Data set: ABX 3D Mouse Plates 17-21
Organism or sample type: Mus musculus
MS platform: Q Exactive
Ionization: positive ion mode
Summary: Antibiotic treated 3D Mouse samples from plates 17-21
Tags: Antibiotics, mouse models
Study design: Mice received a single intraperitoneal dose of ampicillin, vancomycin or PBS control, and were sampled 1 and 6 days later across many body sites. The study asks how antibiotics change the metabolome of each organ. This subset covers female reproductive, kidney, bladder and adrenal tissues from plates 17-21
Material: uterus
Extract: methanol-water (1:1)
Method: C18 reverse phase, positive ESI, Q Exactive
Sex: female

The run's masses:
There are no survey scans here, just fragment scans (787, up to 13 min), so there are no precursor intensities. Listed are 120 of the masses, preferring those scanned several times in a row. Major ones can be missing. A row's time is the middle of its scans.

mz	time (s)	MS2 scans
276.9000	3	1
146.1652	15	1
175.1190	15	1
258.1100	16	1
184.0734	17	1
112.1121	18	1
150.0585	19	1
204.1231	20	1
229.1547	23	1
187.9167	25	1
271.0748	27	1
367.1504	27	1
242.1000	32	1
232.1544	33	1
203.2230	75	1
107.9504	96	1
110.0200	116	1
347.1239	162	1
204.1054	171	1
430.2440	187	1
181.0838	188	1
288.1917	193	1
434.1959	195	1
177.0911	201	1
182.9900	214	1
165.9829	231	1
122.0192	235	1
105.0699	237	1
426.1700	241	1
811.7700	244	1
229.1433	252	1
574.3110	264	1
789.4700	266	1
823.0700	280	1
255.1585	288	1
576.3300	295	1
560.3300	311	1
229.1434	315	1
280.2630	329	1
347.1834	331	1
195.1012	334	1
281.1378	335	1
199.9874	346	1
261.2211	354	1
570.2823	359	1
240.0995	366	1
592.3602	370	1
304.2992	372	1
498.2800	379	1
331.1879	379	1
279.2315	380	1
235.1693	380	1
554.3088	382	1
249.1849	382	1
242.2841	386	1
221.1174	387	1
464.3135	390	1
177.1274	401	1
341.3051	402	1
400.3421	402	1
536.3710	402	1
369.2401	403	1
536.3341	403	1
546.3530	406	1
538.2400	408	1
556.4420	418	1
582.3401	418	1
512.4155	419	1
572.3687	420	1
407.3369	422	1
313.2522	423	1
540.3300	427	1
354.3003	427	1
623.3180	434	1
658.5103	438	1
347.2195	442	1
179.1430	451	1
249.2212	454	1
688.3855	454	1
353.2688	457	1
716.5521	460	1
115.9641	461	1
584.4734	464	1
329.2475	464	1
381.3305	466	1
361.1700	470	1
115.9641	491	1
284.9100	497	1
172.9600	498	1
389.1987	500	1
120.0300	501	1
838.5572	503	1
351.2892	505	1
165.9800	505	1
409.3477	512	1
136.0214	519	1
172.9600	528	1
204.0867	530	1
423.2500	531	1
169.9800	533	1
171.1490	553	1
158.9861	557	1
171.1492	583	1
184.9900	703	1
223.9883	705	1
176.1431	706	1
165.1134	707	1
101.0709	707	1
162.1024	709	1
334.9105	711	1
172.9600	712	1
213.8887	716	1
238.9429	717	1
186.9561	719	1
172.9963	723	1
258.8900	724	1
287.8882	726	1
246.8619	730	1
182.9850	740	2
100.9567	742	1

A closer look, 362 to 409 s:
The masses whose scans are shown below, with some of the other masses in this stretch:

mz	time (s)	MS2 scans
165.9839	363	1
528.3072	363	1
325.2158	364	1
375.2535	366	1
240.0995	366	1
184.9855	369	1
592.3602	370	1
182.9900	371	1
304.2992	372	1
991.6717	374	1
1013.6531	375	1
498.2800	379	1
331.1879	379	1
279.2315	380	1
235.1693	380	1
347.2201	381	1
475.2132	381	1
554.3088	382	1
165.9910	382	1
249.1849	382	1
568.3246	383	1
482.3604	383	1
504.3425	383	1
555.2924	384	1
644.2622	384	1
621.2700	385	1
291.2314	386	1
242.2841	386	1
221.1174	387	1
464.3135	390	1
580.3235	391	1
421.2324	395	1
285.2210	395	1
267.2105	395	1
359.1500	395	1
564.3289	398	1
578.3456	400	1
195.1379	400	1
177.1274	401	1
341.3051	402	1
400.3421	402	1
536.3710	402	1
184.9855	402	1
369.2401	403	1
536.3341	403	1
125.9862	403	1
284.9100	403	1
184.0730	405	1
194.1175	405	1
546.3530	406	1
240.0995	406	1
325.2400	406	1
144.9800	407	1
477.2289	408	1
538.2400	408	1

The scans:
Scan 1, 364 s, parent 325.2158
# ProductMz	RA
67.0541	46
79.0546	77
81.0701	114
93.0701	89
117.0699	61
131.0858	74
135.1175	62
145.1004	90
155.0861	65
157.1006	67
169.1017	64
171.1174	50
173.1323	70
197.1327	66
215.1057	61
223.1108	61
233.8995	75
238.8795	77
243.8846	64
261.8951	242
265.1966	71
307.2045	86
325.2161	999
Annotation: Ion formula C22H29O2+; adduct and structure open.
Annotated peaks: 67.0541 C5H7+; 79.0546 C6H7+; 81.0701 C6H9+; 93.0701 C7H9+; 117.0699 C9H9+; 131.0858 C10H11+; 135.1175 C10H15+; 145.1004 C11H13+; 155.0861 C12H11+; 157.1006 C12H13+; 169.1017 C13H13+; 171.1174 C13H15+; 173.1323 C13H17+; 197.1327 C15H17+; 223.1108 C16H15O+; 307.2045 C22H27O+ (loss of H2O); 325.2161 C22H29O2+ (precursor)

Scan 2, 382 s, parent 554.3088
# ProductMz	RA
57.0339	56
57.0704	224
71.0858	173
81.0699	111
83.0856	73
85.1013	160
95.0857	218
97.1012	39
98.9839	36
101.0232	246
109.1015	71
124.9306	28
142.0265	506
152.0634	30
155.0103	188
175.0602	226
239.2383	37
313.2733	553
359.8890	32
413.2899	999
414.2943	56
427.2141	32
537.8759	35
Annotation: Probably PE 20:1;O2, C25H48NO10P, as [M+H]+.
Annotated peaks: 57.0339 C3H5O+; 57.0704 C4H9+; 71.0858 C5H11+; 81.0699 C6H9+; 83.0856 C6H11+; 85.1013 C6H13+; 95.0857 C7H11+; 101.0232 C4H5O3+; 109.1015 C8H13+; 142.0265 C2H9NO4P+; 155.0103 C3H8O5P+; 175.0602 C7H11O5+; 313.2733 C19H37O3+; 413.2899 C23H41O6+

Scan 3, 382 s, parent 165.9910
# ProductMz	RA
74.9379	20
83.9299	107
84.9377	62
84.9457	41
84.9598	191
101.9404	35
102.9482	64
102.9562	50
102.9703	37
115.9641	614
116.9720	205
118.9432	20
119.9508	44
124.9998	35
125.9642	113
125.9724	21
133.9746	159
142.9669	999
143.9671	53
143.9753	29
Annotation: Reads as inorganic or metal-containing ion.

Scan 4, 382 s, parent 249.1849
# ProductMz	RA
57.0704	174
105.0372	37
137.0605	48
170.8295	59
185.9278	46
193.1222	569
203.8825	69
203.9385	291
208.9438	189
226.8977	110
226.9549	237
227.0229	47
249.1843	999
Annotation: [M+H]+ of C16H24O2, probably 3',5'-Bis(tert-butyl)-4'-hydroxyacetophenone, CC(=O)c1cc(C(C)(C)C)c(O)c(C(C)(C)C)c1.

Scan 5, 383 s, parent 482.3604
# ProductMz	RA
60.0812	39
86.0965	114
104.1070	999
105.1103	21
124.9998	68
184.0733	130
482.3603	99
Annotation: C24H52NO6P, seen as [M+H]+: LPC O-16:0.
Annotated peaks: 60.0812 C3H10N+; 86.0965 C5H12N+; 104.1070 C5H14NO+; 124.9998 C2H6O4P+; 184.0733 C5H15NO4P+; 482.3603 C24H53NO6P+ (precursor)

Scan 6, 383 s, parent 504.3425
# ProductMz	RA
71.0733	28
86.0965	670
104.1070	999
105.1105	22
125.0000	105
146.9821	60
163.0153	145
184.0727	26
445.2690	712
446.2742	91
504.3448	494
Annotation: Appears at about the same time as scan 5, and together they fit one molecule, C24H52NO6P, as [M+H]+ there and [M+Na]+ here. Probably LPC O-16:0, C24H52NO6P, as [M+Na]+. Another ion of the same compound would help confirm this.
Annotated peaks: 86.0965 C5H12N+; 104.1070 C5H14NO+; 146.9821 C2H5NaO4P+; 445.2690 C21H43NaO6P+ (loss of C3H9N); 504.3448 C24H52NNaO6P+ (precursor)

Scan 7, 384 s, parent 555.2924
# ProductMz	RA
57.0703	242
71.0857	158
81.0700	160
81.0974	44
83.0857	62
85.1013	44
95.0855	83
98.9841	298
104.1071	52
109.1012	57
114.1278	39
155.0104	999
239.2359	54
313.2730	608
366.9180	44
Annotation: A weak lead: LPI 16:0, C25H49O12P, [M+H-H2O]+.
Annotated peaks: 57.0703 C4H9+; 71.0857 C5H11+; 81.0700 C6H9+; 83.0857 C6H11+; 85.1013 C6H13+; 95.0855 C7H11+; 98.9841 H4O4P+; 109.1012 C8H13+; 155.0104 C3H8O5P+; 313.2730 C19H37O3+

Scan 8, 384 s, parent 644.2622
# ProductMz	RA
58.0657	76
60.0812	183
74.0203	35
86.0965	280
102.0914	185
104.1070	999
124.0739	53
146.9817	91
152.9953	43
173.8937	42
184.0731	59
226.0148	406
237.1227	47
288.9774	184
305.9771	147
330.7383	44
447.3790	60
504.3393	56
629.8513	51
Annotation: Low-mass fragments fit 104.1070 C5H14NO+, 102.0914 C5H12NO+, 86.0965 C5H12N+, 60.0812 C3H10N+, 58.0657 C3H8N+. Often a marker: 104.1070 (choline); isomers are possible. Formula: undetermined. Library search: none.

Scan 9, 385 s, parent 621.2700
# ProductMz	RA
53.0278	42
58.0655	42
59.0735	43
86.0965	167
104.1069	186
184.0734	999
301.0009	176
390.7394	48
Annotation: Low-mass fragments fit 104.1069 C5H14NO+, 86.0965 C5H12N+. Often a marker: 104.1069 (choline); isomers are possible. Formula: undetermined. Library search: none.

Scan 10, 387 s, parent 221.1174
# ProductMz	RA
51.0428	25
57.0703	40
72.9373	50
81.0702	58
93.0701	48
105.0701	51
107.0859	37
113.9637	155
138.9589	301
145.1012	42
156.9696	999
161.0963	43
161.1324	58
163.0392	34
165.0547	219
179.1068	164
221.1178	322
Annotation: Likely formula C13H16O3 ([M+H]+, ion C13H17O3+). Some main peaks are unassigned, so the spectrum may be mixed.

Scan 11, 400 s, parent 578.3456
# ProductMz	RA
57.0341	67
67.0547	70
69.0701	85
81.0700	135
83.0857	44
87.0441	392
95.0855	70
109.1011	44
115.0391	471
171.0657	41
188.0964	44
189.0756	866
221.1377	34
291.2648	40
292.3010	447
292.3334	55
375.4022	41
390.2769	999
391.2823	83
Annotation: Ion formula probably C28H53NO9P+.
Annotated peaks: 57.0341 C3H5O+; 67.0547 C5H7+; 69.0701 C5H9+; 81.0700 C6H9+; 83.0857 C6H11+; 87.0441 C4H7O2+; 95.0855 C7H11+; 109.1011 C8H13+; 115.0391 C5H7O3+; 171.0657 C8H11O4+; 189.0756 C8H13O5+; 292.3010 C20H38N+; 390.2769 C20H41NO4P+

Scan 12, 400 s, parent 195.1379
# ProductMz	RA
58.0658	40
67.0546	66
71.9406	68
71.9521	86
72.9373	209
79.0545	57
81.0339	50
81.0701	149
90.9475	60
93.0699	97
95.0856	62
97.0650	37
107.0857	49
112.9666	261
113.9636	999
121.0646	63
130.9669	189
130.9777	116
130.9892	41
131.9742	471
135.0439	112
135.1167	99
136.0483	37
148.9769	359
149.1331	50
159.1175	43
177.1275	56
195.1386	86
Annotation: Likely formula C12H18O2 ([M+H]+, ion C12H19O2+). Some main peaks are unassigned, so the spectrum may be mixed.

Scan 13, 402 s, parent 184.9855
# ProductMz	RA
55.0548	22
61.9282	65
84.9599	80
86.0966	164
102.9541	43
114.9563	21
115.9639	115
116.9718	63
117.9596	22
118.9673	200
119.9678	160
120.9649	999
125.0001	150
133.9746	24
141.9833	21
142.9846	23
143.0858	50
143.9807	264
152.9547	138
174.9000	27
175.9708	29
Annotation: Reads as inorganic or metal-containing ion.

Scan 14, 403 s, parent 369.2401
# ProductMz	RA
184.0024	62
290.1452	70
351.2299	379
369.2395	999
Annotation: Ion formula probably C22H34NaO3+.
Annotated peaks: 351.2299 C22H32NaO2+ (loss of H2O); 369.2395 C22H34NaO3+ (precursor)

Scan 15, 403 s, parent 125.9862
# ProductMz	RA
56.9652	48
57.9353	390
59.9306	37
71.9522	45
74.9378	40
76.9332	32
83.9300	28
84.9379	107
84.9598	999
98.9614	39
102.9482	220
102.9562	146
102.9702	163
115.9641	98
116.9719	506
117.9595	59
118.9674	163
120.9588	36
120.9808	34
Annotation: Reads as inorganic or metal-containing ion.

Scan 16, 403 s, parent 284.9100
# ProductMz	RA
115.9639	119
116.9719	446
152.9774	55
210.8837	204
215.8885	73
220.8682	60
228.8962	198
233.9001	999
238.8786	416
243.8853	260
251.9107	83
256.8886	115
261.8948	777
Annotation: Reads as inorganic or metal-containing ion.

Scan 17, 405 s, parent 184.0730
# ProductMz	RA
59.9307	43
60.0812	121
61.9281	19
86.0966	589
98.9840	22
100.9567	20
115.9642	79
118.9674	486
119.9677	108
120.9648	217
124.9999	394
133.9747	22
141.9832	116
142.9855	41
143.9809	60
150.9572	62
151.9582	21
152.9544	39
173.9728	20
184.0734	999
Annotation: Ion formula C5H15NO4P+; adduct and structure open. Possibly formed in the source.

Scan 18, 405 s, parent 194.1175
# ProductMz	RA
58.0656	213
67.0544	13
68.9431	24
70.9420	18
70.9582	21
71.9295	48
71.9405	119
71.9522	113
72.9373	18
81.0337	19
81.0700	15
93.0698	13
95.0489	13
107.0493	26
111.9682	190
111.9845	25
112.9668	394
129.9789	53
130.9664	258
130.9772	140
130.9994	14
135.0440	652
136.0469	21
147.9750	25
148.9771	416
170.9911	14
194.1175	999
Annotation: Tentatively (4-carboxyphenyl)methyl-trimethylazanium, C[N+](C)(C)Cc1ccc(C(=O)O)cc1 (C11H16NO2, [M]+).

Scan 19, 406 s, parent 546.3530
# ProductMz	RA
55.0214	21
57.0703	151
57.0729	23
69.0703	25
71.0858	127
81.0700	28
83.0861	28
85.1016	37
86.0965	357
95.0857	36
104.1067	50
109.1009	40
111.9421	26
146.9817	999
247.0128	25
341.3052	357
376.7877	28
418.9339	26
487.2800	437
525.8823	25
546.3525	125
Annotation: Likely formula C26H54NO7P ([M+Na]+, ion C26H54NNaO7P+).
Annotated peaks: 57.0703 C4H9+; 71.0858 C5H11+; 86.0965 C5H12N+; 104.1067 C5H14NO+; 146.9817 C2H5NaO4P+; 341.3052 C21H41O3+; 487.2800 C23H45NaO7P+ (loss of C3H9N); 546.3525 C26H54NNaO7P+ (precursor)

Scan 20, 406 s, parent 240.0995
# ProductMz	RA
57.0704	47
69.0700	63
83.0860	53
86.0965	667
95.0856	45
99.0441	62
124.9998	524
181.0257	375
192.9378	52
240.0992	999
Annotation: Tentatively C[N+](C)(C)CCOP(=O)(O)OCCC=O or a related isomer (C8H19NO5P, [M]+).
Annotated peaks: 57.0704 C4H9+; 69.0700 C5H9+; 83.0860 C6H11+; 86.0965 C5H12N+; 95.0856 C7H11+; 99.0441 C5H7O2+; 124.9998 C2H6O4P+; 181.0257 C5H10O5P+ (loss of C3H9N); 240.0992 C8H19NO5P+ (precursor)

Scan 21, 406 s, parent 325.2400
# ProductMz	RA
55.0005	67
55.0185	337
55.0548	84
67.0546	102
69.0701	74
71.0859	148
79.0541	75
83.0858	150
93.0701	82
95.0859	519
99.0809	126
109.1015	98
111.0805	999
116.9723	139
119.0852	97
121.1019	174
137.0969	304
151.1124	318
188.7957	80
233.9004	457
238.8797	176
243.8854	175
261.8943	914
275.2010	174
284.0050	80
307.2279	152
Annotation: Low-mass fragments fit 119.0852 C9H11+, 111.0805 C7H11O+, 109.1015 C8H13+, 99.0809 C6H11O+, 95.0859 C7H11+, 93.0701 C7H9+, 83.0858 C6H11+, 79.0541 C6H7+, 71.0859 C5H11+, 69.0701 C5H9+, 67.0546 C5H7+, 55.0548 C4H7+, 55.0185 C3H3O+. Formula: undetermined. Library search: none.

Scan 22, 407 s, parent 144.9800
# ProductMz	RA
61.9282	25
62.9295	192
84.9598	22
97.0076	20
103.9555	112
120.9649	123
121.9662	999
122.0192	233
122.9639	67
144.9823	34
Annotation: Reads as inorganic or metal-containing ion.

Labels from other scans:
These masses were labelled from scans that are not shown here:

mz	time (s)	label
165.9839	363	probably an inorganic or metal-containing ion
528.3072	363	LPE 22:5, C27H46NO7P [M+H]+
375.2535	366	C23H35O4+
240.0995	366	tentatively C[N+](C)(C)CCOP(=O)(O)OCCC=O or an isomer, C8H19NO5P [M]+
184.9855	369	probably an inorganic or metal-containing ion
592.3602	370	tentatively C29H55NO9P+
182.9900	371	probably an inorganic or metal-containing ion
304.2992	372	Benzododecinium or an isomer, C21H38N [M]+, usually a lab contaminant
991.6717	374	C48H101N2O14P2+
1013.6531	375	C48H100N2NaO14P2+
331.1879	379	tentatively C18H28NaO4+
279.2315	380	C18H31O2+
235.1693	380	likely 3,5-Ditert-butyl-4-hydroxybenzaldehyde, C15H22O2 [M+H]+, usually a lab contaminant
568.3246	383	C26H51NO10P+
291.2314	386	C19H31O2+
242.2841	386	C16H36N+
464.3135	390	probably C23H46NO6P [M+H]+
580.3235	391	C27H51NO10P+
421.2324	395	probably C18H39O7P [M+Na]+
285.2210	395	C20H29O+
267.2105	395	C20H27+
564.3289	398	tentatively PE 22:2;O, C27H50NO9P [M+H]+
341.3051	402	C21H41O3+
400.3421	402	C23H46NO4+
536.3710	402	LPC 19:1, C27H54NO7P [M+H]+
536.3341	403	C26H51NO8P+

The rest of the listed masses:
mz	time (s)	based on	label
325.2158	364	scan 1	C22H29O2+
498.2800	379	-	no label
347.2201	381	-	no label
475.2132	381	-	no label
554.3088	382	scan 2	likely PE 20:1;O2, C25H48NO10P [M+H]+
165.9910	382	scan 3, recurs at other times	probably an inorganic or metal-containing ion (perhaps background, or a peak's tail)
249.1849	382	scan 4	likely 3',5'-Bis(tert-butyl)-4'-hydroxyacetophenone, C16H24O2 [M+H]+, usually a lab contaminant
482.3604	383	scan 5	putatively LPC O-16:0, C24H52NO6P [M+H]+
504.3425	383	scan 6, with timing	probably [M+Na]+ of the molecule that gives 482.3604 (putatively LPC O-16:0)
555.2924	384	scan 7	tentatively LPI 16:0, C25H49O12P [M+H-H2O]+
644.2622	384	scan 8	no label
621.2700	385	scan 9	no label
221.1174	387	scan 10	probably C13H16O3 [M+H]+ (the spectrum may be mixed)
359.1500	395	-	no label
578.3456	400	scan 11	tentatively C28H53NO9P+
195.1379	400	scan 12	probably C12H18O2 [M+H]+ (the spectrum may be mixed)
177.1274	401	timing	probably [M+H-H2O]+ of the molecule that gives 195.1379 (C12H18O2)
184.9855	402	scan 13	probably an inorganic or metal-containing ion
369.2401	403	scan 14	tentatively C22H34NaO3+
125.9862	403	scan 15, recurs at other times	probably an inorganic or metal-containing ion (perhaps background, or a peak's tail)
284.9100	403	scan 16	probably an inorganic or metal-containing ion
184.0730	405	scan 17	probably C5H15NO4P+
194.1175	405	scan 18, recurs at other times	tentatively (4-carboxyphenyl)methyl-trimethylazanium, C11H16NO2 [M]+, usually a lab contaminant (perhaps background, or a peak's tail)
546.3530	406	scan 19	probably C26H54NO7P [M+Na]+
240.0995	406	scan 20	tentatively C[N+](C)(C)CCOP(=O)(O)OCCC=O or an isomer, C8H19NO5P [M]+
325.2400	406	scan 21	no label
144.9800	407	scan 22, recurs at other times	probably an inorganic or metal-containing ion (perhaps background, or a peak's tail)
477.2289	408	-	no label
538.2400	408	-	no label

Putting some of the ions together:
- At 383 s, 2 masses probably come from one molecule, putatively LPC O-16:0 (C24H52NO6P): 482.3604 [M+H]+ and 504.3425 [M+Na]+.
- At 400 s, 2 masses probably come from one molecule, C12H18O2: 195.1379 [M+H]+ and 177.1274 [M+H-H2O]+.